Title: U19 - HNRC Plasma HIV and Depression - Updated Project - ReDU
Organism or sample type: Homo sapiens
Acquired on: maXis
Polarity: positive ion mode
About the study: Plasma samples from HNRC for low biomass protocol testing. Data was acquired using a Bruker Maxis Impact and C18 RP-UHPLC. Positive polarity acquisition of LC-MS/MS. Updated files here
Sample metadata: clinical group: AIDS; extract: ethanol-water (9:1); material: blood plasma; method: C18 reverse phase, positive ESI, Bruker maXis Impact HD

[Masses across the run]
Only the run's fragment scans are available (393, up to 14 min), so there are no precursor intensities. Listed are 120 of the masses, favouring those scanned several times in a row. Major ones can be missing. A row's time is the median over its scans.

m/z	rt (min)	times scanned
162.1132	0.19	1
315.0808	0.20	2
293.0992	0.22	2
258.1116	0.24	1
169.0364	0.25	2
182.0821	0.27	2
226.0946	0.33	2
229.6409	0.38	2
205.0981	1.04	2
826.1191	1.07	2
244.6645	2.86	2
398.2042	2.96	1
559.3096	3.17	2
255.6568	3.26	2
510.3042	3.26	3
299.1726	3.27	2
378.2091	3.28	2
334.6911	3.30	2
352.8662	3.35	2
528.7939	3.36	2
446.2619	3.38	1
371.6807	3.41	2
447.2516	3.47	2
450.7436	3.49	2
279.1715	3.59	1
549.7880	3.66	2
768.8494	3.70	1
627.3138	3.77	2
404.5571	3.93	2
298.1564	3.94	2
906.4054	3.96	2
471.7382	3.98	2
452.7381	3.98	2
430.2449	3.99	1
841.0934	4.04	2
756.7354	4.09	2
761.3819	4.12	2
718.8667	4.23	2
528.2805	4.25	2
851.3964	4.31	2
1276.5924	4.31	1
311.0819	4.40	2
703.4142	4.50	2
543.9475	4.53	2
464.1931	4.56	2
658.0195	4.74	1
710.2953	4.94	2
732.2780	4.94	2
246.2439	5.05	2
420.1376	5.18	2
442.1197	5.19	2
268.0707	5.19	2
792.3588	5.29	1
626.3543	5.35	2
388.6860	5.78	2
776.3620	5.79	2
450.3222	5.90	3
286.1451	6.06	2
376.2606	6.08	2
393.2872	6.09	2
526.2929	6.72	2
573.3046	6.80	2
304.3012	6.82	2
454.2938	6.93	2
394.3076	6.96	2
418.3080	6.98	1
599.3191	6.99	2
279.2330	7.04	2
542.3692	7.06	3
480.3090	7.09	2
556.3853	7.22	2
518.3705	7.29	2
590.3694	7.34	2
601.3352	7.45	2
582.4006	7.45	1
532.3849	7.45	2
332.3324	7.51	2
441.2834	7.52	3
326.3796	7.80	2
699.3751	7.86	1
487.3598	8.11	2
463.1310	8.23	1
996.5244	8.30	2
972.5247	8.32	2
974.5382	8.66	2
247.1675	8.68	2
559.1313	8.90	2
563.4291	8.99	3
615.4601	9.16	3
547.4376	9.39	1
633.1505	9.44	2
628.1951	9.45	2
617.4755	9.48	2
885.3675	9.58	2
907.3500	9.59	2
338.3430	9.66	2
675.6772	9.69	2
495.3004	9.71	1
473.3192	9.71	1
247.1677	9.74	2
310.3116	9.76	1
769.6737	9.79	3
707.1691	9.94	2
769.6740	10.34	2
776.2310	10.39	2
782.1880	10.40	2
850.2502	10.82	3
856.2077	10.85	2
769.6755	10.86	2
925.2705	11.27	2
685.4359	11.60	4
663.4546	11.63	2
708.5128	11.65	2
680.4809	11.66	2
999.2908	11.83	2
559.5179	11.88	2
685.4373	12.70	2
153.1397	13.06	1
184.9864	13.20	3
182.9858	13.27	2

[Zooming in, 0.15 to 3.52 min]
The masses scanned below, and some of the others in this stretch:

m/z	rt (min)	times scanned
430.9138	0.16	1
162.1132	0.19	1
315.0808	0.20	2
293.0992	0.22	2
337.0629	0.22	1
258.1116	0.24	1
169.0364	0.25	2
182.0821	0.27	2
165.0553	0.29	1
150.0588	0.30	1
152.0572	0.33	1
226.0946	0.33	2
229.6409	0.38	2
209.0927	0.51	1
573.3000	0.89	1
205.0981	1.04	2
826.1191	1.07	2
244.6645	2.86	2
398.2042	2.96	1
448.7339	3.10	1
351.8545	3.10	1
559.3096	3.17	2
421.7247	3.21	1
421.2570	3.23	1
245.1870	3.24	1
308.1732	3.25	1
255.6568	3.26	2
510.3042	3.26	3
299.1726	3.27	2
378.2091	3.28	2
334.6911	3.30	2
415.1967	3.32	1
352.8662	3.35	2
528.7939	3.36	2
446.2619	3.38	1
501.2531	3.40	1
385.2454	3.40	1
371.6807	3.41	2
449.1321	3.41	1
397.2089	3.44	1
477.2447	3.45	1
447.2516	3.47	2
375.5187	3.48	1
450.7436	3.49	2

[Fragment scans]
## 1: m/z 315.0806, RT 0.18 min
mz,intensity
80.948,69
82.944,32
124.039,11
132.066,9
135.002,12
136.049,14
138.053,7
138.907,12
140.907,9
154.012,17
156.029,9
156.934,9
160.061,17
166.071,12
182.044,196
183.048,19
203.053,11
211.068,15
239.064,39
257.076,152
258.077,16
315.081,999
[M+Na]+ of C10H16N2O8, probably EDTA, O=C(O)CN(CCN(CC(=O)O)CC(=O)O)CC(=O)O. Estimated probability 0.86. Likely class: Carboxylic acids and derivatives. A better scan would help confirm this.
Peak assignments:
  124.039 = C6H6NO2+ loss of C4H10NNaO6
  132.066 = C5H10NO3+ loss of C5H6NNaO5
  154.012 = C4H5NNaO4+ loss of C6H11NO4
  156.029 = C6H6NO4+ loss of C4H10NNaO4
  160.061 = C6H10NO4+ loss of C4H6NNaO4
  166.071 = C5H12NO5+ loss of C5H4NNaO3
  182.044 = C6H9NNaO4+ loss of C4H7NO4
  203.053 = C6H12NaO6+ loss of C4H4N2O2
  239.064 = C8H12N2NaO5+ loss of C2H4O3
  315.081 = precursor
Possible structures for C10H16N2O8 [M+Na]+ (probability):
  EDTA, O=C(O)CN(CCN(CC(=O)O)CC(=O)O)CC(=O)O (0.86)
  other (0.14)

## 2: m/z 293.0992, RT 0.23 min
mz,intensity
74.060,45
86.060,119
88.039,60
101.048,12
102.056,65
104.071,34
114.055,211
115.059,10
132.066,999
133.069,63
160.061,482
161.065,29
Elutes with scan 1, and together they fit one molecule, C10H16N2O8, as [M+Na]+ there and [M+H]+ here. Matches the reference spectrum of EDTA. Formula C10H16N2O8, ion [M+H]+, structure O=C(O)CN(CCN(CC(=O)O)CC(=O)O)CC(=O)O. Class: Organic acids and derivatives / Carboxylic acids and derivatives.
Peak assignments:
  74.060 = C3H8NO+
  86.060 = C4H8NO+
  88.039 = C3H6NO2+
  102.056 = C4H8NO2+ loss of C6H9NO6
  104.071 = C4H10NO2+ loss of C6H7NO6
  114.055 = C5H8NO2+ loss of C5H9NO6
  132.066 = C5H10NO3+ loss of C5H7NO5
  160.061 = C6H10NO4+ loss of C4H7NO4

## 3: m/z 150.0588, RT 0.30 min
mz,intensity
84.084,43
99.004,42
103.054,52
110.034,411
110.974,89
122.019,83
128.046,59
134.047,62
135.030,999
Tentative composition C5H12NO2S+. A better scan would help confirm this. Some main peaks are unassigned, so the spectrum may be mixed.

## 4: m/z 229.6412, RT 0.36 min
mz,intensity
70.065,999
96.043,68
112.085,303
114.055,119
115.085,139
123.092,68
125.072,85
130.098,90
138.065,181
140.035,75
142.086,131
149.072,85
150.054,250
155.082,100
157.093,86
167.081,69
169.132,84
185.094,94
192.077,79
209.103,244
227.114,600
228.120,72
Not annotated.

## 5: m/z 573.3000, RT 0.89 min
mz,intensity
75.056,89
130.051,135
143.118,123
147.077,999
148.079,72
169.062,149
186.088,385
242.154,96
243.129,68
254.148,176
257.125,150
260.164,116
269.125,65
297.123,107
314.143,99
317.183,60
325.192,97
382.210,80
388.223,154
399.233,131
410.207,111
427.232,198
[M+H]+ of C23H40N8O9; a weak lead is CCC(C)C(NC(=O)CNC(=O)C(N)CCC(N)=O)C(=O)NC(C)C(=O)NCC(=O)NC(CCC(N)=O)C(=O)O or something close to it. Estimated probability 0.51. Likely class: Polypeptides.
Peak assignments:
  75.056 = C2H7N2O+
  130.051 = C5H8NO3+
  143.118 = C7H15N2O+
  147.077 = C5H11N2O3+
  169.062 = C7H9N2O3+
  186.088 = C7H12N3O3+
  242.154 = C16H20NO+
  243.129 = C6H19N4O6+
  254.148 = C7H20N5O5+
  410.207 = C18H28N5O6+ loss of C5H13N3O3

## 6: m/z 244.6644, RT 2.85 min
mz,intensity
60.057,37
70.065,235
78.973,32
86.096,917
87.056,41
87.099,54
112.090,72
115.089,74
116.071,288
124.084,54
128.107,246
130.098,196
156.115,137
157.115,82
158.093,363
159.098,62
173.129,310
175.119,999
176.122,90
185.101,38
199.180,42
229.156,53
Not annotated.

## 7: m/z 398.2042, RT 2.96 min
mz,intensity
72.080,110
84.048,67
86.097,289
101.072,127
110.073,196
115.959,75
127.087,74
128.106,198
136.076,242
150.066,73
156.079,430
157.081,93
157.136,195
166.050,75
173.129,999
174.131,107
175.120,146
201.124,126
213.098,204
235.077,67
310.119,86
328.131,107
Tentative composition C17H28N5O6+. This spectrum alone may not be enough to confirm it. Estimated probability 0.72.
Peak assignments:
  72.080 = C4H10N+
  86.097 = C5H12N+
  101.072 = C4H9N2O+
  127.087 = C6H11N2O+
  128.106 = C7H14NO+
  136.076 = C8H10NO+
  150.066 = C7H8N3O+
  166.050 = C8H8NO3+
  173.129 = C8H17N2O2+
  175.120 = C6H15N4O2+
  201.124 = C9H17N2O3+ loss of C8H11N3O3
  213.098 = C8H13N4O3+ loss of C9H15NO3

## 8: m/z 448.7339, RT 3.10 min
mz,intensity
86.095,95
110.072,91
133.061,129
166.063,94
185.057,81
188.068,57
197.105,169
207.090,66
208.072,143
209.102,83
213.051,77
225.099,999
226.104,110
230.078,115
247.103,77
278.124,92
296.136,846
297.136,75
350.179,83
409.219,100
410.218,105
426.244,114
By mass alone: 86.095 C5H12N+.

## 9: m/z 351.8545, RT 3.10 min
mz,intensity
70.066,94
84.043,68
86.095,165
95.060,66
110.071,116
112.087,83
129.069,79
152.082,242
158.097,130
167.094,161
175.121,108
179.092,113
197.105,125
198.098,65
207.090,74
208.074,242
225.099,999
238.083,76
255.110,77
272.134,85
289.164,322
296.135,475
By mass alone: 95.060 C5H7N2+, 86.095 C5H12N+, 70.066 C4H8N+.

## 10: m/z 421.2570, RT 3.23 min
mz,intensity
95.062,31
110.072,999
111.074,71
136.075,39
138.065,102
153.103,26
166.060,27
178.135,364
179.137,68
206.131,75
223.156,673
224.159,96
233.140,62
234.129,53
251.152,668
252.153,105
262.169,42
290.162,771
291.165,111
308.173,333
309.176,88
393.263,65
No confident match or formula.

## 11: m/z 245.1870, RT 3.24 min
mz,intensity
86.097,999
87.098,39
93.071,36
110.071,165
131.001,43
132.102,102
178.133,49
Likely formula C12H24N2O3 ([M+H]+, ion C12H25N2O3+). Estimated probability 0.97. Likely class: Carboxylic acids and derivatives.
Peak assignments:
  86.097 = C5H12N+ loss of C7H13NO3
  132.102 = C6H14NO2+ loss of C6H11NO
Possible structures for C12H24N2O3 [M+H]+ (probability):
  Isoleucylisoleucine, CCC(C)C(N)C(=O)NC(C(=O)O)C(C)CC (0.06)
  Leucylleucine, CC(C)CC(N)C(=O)NC(CC(C)C)C(=O)O (0.05)
  H-Leu-Ile-OH, CCC(C)C(NC(=O)C(N)CC(C)C)C(=O)O (0.05)
  H-Ile-Leu-OH, CCC(C)C(N)C(=O)NC(CC(C)C)C(=O)O (0.04)
  other (0.80)

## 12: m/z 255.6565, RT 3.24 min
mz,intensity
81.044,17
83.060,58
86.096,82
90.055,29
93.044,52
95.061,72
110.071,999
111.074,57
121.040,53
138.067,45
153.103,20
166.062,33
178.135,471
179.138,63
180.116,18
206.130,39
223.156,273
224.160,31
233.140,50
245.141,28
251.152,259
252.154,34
No annotation.

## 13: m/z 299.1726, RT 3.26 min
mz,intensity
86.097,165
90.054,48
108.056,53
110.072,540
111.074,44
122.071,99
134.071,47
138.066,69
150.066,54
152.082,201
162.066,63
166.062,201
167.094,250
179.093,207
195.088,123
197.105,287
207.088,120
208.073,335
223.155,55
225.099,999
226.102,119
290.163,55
Tentative composition C13H23N4O4+. Estimated probability 0.75.
Peak assignments:
  86.097 = C5H12N+
  108.056 = C5H6N3+ loss of C8H17NO4
  110.072 = C5H8N3+ loss of C8H15NO4
  122.071 = C6H8N3+ loss of C7H15NO4
  134.071 = C7H8N3+ loss of C6H15NO4
  138.066 = C6H8N3O+ loss of C7H15NO3
  150.066 = C7H8N3O+ loss of C6H15NO3
  152.082 = C7H10N3O+ loss of C6H13NO3
  162.066 = C8H8N3O+
  166.062 = C7H8N3O2+ loss of C6H15NO2
  167.094 = C7H11N4O+ loss of C6H12O3
  179.093 = C8H11N4O+ loss of C5H12O3
  195.088 = C8H11N4O2+ loss of C5H12O2
  197.105 = C8H13N4O2+ loss of C5H10O2
  223.155 = C11H19N4O+ loss of C2H4O3
  225.099 = C9H13N4O3+ loss of C4H10O

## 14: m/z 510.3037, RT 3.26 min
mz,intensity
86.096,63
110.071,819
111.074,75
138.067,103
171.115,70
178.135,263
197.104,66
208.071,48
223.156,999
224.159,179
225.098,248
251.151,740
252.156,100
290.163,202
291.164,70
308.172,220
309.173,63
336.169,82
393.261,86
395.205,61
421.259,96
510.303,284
[M+H]+ of C23H39N7O6; a weak lead is CC(C)CC(NC(=O)CNC(=O)C(CC(C)C)NC(=O)C(N)Cc1cnc[nH]1)C(=O)NC(C)C(=O)O or something close to it. Estimated probability 0.52. Likely class: Polypeptides.
Peak assignments:
  86.096 = C5H12N+
  110.071 = C5H8N3+
  138.067 = C6H8N3O+
  178.135 = C10H16N3+
  197.104 = C8H13N4O2+
  225.098 = C9H13N4O3+
  308.172 = C14H22N5O3+
  393.261 = C19H33N6O3+ loss of C4H7NO3
  395.205 = C17H27N6O5+ loss of C6H13NO
  421.259 = C20H33N6O4+ loss of C3H7NO2
  510.303 = precursor
Possible structures for C23H39N7O6 [M+H]+ (probability):
  CC(C)CC(NC(=O)CNC(=O)C(CC(C)C)NC(=O)C(N)Cc1cnc[nH]1)C(=O)NC(C)C(=O)O (0.32)
  CCC(C)C(NC(=O)C(N)Cc1cnc[nH]1)C(=O)NCC(=O)NC(CC(C)C)C(=O)NC(C)C(=O)O (in silico) (0.03)
  other (0.65)

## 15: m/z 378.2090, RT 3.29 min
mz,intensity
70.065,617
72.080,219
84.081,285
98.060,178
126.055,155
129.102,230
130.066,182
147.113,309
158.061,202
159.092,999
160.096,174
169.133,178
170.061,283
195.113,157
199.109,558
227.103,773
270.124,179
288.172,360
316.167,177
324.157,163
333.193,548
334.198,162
By mass alone: 130.066 C9H8N+, 84.081 C5H10N+, 72.080 C4H10N+, 70.065 C4H8N+.

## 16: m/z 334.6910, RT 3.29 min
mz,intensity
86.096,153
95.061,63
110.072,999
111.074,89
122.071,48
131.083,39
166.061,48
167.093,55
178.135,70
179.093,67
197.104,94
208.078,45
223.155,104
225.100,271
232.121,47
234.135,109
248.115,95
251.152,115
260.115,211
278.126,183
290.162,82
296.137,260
By mass alone: 95.061 C5H7N2+, 86.096 C5H12N+.

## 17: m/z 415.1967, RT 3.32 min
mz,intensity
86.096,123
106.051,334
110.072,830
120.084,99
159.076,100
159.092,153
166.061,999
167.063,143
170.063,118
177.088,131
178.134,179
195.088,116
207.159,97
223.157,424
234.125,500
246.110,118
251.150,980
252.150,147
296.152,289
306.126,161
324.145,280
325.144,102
By mass alone: 159.092 C10H11N2+, 106.051 C3H8NO3+, 86.096 C5H12N+.

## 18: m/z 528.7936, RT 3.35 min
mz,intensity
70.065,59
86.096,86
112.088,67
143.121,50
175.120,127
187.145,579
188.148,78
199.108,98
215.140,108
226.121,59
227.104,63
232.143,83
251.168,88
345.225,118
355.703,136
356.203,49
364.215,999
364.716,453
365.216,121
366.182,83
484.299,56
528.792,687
By mass alone: 86.096 C5H12N+, 70.065 C4H8N+.

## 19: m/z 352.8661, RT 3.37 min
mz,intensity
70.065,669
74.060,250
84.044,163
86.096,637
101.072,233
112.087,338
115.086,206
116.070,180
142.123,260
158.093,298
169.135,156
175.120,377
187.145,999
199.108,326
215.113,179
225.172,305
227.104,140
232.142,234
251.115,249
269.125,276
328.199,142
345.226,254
By mass alone: 116.070 C5H10NO2+, 115.086 C5H11N2O+, 101.072 C4H9N2O+, 86.096 C5H12N+, 84.044 C4H6NO+, 74.060 C3H8NO+, 70.065 C4H8N+.

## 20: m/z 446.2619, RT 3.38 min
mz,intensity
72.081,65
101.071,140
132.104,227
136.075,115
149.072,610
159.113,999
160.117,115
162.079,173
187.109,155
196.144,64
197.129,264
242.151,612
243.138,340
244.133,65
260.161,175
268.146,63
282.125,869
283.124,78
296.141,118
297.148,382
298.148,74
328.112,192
Likely formula C19H35N5O7 ([M+H]+, ion C19H36N5O7+). Estimated probability 0.92. Likely class: Carboxylic acids and derivatives. A better scan would help confirm this.
Peak assignments:
  72.081 = C4H10N+
  101.071 = C4H9N2O+
  132.104 = C6H14NO2+
  136.075 = C8H10NO+
  149.072 = C8H9N2O+
  159.113 = C7H15N2O2+
  187.109 = C8H15N2O3+
  196.144 = C10H18N3O+
  197.129 = C10H17N2O2+
  242.151 = C11H20N3O3+
  243.138 = C16H19O2+
  260.161 = C11H22N3O4+ loss of C8H14N2O3
  268.146 = C16H18N3O+
  283.124 = C8H19N4O7+ loss of C11H17N
Possible structures for C19H35N5O7 [M+H]+ (probability):
  CC(C)CC(NC(=O)C(CCC(N)=O)NC(=O)C(NC(=O)C(N)CO)C(C)C)C(=O)O (in silico) (0.10)
  other (0.90)

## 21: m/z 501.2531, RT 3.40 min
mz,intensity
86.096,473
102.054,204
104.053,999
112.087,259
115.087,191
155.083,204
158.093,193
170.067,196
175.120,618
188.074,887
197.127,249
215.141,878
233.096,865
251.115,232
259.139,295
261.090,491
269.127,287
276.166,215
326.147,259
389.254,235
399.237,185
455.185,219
By mass alone: 115.087 C5H11N2O+, 102.054 C4H8NO2+, 86.096 C5H12N+.

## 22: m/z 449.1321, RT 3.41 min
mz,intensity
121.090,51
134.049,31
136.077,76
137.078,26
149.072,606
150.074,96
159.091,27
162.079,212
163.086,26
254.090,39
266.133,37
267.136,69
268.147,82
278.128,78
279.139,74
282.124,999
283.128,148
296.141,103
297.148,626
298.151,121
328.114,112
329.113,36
Tentative composition C20H25N4O4S2+. Estimated probability 0.57.
Peak assignments:
  136.077 = C8H10NO+
  149.072 = C8H9N2O+
  278.128 = C17H16N3O+ loss of C3H9NO3S2
  282.124 = C16H16N3O2+ loss of C4H9NO2S2
  296.141 = C17H18N3O2+ loss of C3H7NO2S2

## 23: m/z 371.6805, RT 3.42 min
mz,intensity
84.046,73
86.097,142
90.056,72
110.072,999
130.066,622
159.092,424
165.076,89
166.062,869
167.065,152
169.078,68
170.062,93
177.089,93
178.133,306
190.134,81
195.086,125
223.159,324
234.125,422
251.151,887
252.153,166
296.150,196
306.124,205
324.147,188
By mass alone: 130.066 C9H8N+, 90.056 C3H8NO2+, 86.097 C5H12N+, 84.046 C4H6NO+.

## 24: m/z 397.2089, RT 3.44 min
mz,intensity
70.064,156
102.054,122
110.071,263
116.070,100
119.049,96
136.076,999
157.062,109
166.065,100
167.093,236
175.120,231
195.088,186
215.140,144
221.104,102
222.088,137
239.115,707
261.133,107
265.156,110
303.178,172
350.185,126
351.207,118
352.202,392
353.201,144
By mass alone: 116.070 C5H10NO2+. Tentative formulas, best first: C18H29N4O6+ 0.18.

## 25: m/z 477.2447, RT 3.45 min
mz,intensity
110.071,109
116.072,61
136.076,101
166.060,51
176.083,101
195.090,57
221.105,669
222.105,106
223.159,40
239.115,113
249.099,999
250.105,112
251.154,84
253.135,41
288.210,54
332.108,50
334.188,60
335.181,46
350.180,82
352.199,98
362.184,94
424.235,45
Likely formula C22H32N6O6 ([M+H]+, ion C22H33N6O6+). Estimated probability 0.80. Likely class: Polypeptides.
Peak assignments:
  110.071 = C5H8N3+
  116.072 = C5H10NO2+
  136.076 = C8H10NO+
  176.083 = C9H10N3O+
  221.105 = C10H13N4O2+
  239.115 = C10H15N4O3+
  249.099 = C11H13N4O3+
  251.154 = C17H19N2+
  253.135 = C16H17N2O+
  334.188 = C16H24N5O3+ loss of C6H9NO3
  352.199 = C16H26N5O4+ loss of C6H7NO2
  362.184 = C17H24N5O4+ loss of C5H9NO2

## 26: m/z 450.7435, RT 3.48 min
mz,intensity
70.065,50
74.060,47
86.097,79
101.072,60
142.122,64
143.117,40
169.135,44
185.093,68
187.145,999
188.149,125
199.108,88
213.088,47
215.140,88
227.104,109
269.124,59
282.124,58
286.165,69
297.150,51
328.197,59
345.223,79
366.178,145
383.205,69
By mass alone: 101.072 C4H9N2O+, 86.097 C5H12N+.

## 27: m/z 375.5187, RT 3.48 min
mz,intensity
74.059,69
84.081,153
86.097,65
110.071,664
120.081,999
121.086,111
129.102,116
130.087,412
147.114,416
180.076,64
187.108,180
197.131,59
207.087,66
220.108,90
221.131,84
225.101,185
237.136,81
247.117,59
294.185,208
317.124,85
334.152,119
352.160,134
By mass alone: 120.081 C8H10N+, 86.097 C5H12N+, 84.081 C5H10N+, 74.059 C3H8NO+.

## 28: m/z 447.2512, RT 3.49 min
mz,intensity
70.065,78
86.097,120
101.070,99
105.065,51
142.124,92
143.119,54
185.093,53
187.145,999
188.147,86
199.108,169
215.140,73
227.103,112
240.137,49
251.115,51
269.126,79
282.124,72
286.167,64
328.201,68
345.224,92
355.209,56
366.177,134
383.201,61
By mass alone: 143.119 C7H15N2O+, 105.065 C3H9N2O2+, 101.070 C4H9N2O+, 86.097 C5H12N+, 70.065 C4H8N+.

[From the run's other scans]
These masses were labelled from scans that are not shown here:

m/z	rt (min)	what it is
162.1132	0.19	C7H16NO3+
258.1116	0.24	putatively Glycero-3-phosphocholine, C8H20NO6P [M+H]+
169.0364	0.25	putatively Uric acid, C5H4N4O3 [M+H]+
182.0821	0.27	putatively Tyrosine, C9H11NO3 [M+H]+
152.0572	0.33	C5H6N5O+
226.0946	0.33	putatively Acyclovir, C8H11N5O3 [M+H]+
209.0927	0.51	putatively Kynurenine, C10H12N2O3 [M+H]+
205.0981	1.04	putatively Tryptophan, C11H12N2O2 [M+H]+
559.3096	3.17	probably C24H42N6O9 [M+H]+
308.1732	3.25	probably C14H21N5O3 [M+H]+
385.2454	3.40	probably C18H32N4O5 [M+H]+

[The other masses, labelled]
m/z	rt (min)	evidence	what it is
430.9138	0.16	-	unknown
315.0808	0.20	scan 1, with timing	probably [M+Na]+ of the molecule that gives 293.0992 (putatively EDTA), usually a lab contaminant
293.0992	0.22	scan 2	putatively EDTA, C10H16N2O8 [M+H]+, usually a lab contaminant
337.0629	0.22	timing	probably [M+2Na-H]+ of the molecule that gives 293.0992 (putatively EDTA), usually a lab contaminant
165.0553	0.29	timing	probably [M+H-NH3]+ of the molecule that gives 182.0821 (putatively Tyrosine)
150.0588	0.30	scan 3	tentatively C5H12NO2S+ (the spectrum may be mixed)
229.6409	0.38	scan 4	unknown
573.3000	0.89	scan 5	tentatively CCC(C)C(NC(=O)CNC(=O)C(N)CCC(N)=O)C(=O)NC(C)C(=O)NCC(=O)NC(CCC(N)=O)C(=O)O or an isomer, C23H40N8O9 [M+H]+
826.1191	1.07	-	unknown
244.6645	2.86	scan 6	unknown
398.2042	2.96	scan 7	tentatively C17H28N5O6+
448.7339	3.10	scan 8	unknown
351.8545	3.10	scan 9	unknown
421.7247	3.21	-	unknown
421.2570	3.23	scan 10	unknown
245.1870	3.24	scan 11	probably C12H24N2O3 [M+H]+
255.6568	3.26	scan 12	unknown
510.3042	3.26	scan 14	tentatively CC(C)CC(NC(=O)CNC(=O)C(CC(C)C)NC(=O)C(N)Cc1cnc[nH]1)C(=O)NC(C)C(=O)O or an isomer, C23H39N7O6 [M+H]+
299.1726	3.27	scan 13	tentatively C13H23N4O4+
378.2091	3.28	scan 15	unknown
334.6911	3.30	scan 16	unknown
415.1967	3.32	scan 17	unknown
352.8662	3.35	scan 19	unknown
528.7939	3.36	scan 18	unknown
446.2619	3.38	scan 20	probably C19H35N5O7 [M+H]+
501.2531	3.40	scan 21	unknown
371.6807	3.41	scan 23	unknown
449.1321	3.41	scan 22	tentatively C20H25N4O4S2+
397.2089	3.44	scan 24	unknown
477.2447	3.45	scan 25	probably C22H32N6O6 [M+H]+
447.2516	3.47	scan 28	unknown
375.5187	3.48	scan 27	unknown
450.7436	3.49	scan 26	unknown

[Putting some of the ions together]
- At 0.22 min, 3 masses probably come from one molecule, putatively EDTA (C10H16N2O8), usually a lab contaminant: 293.0992 [M+H]+, 315.0808 [M+Na]+ and 337.0629 [M+2Na-H]+.
- At 0.27 min, 2 masses probably come from one molecule, putatively Tyrosine (C9H11NO3): 182.0821 [M+H]+ and 165.0553 [M+H-NH3]+.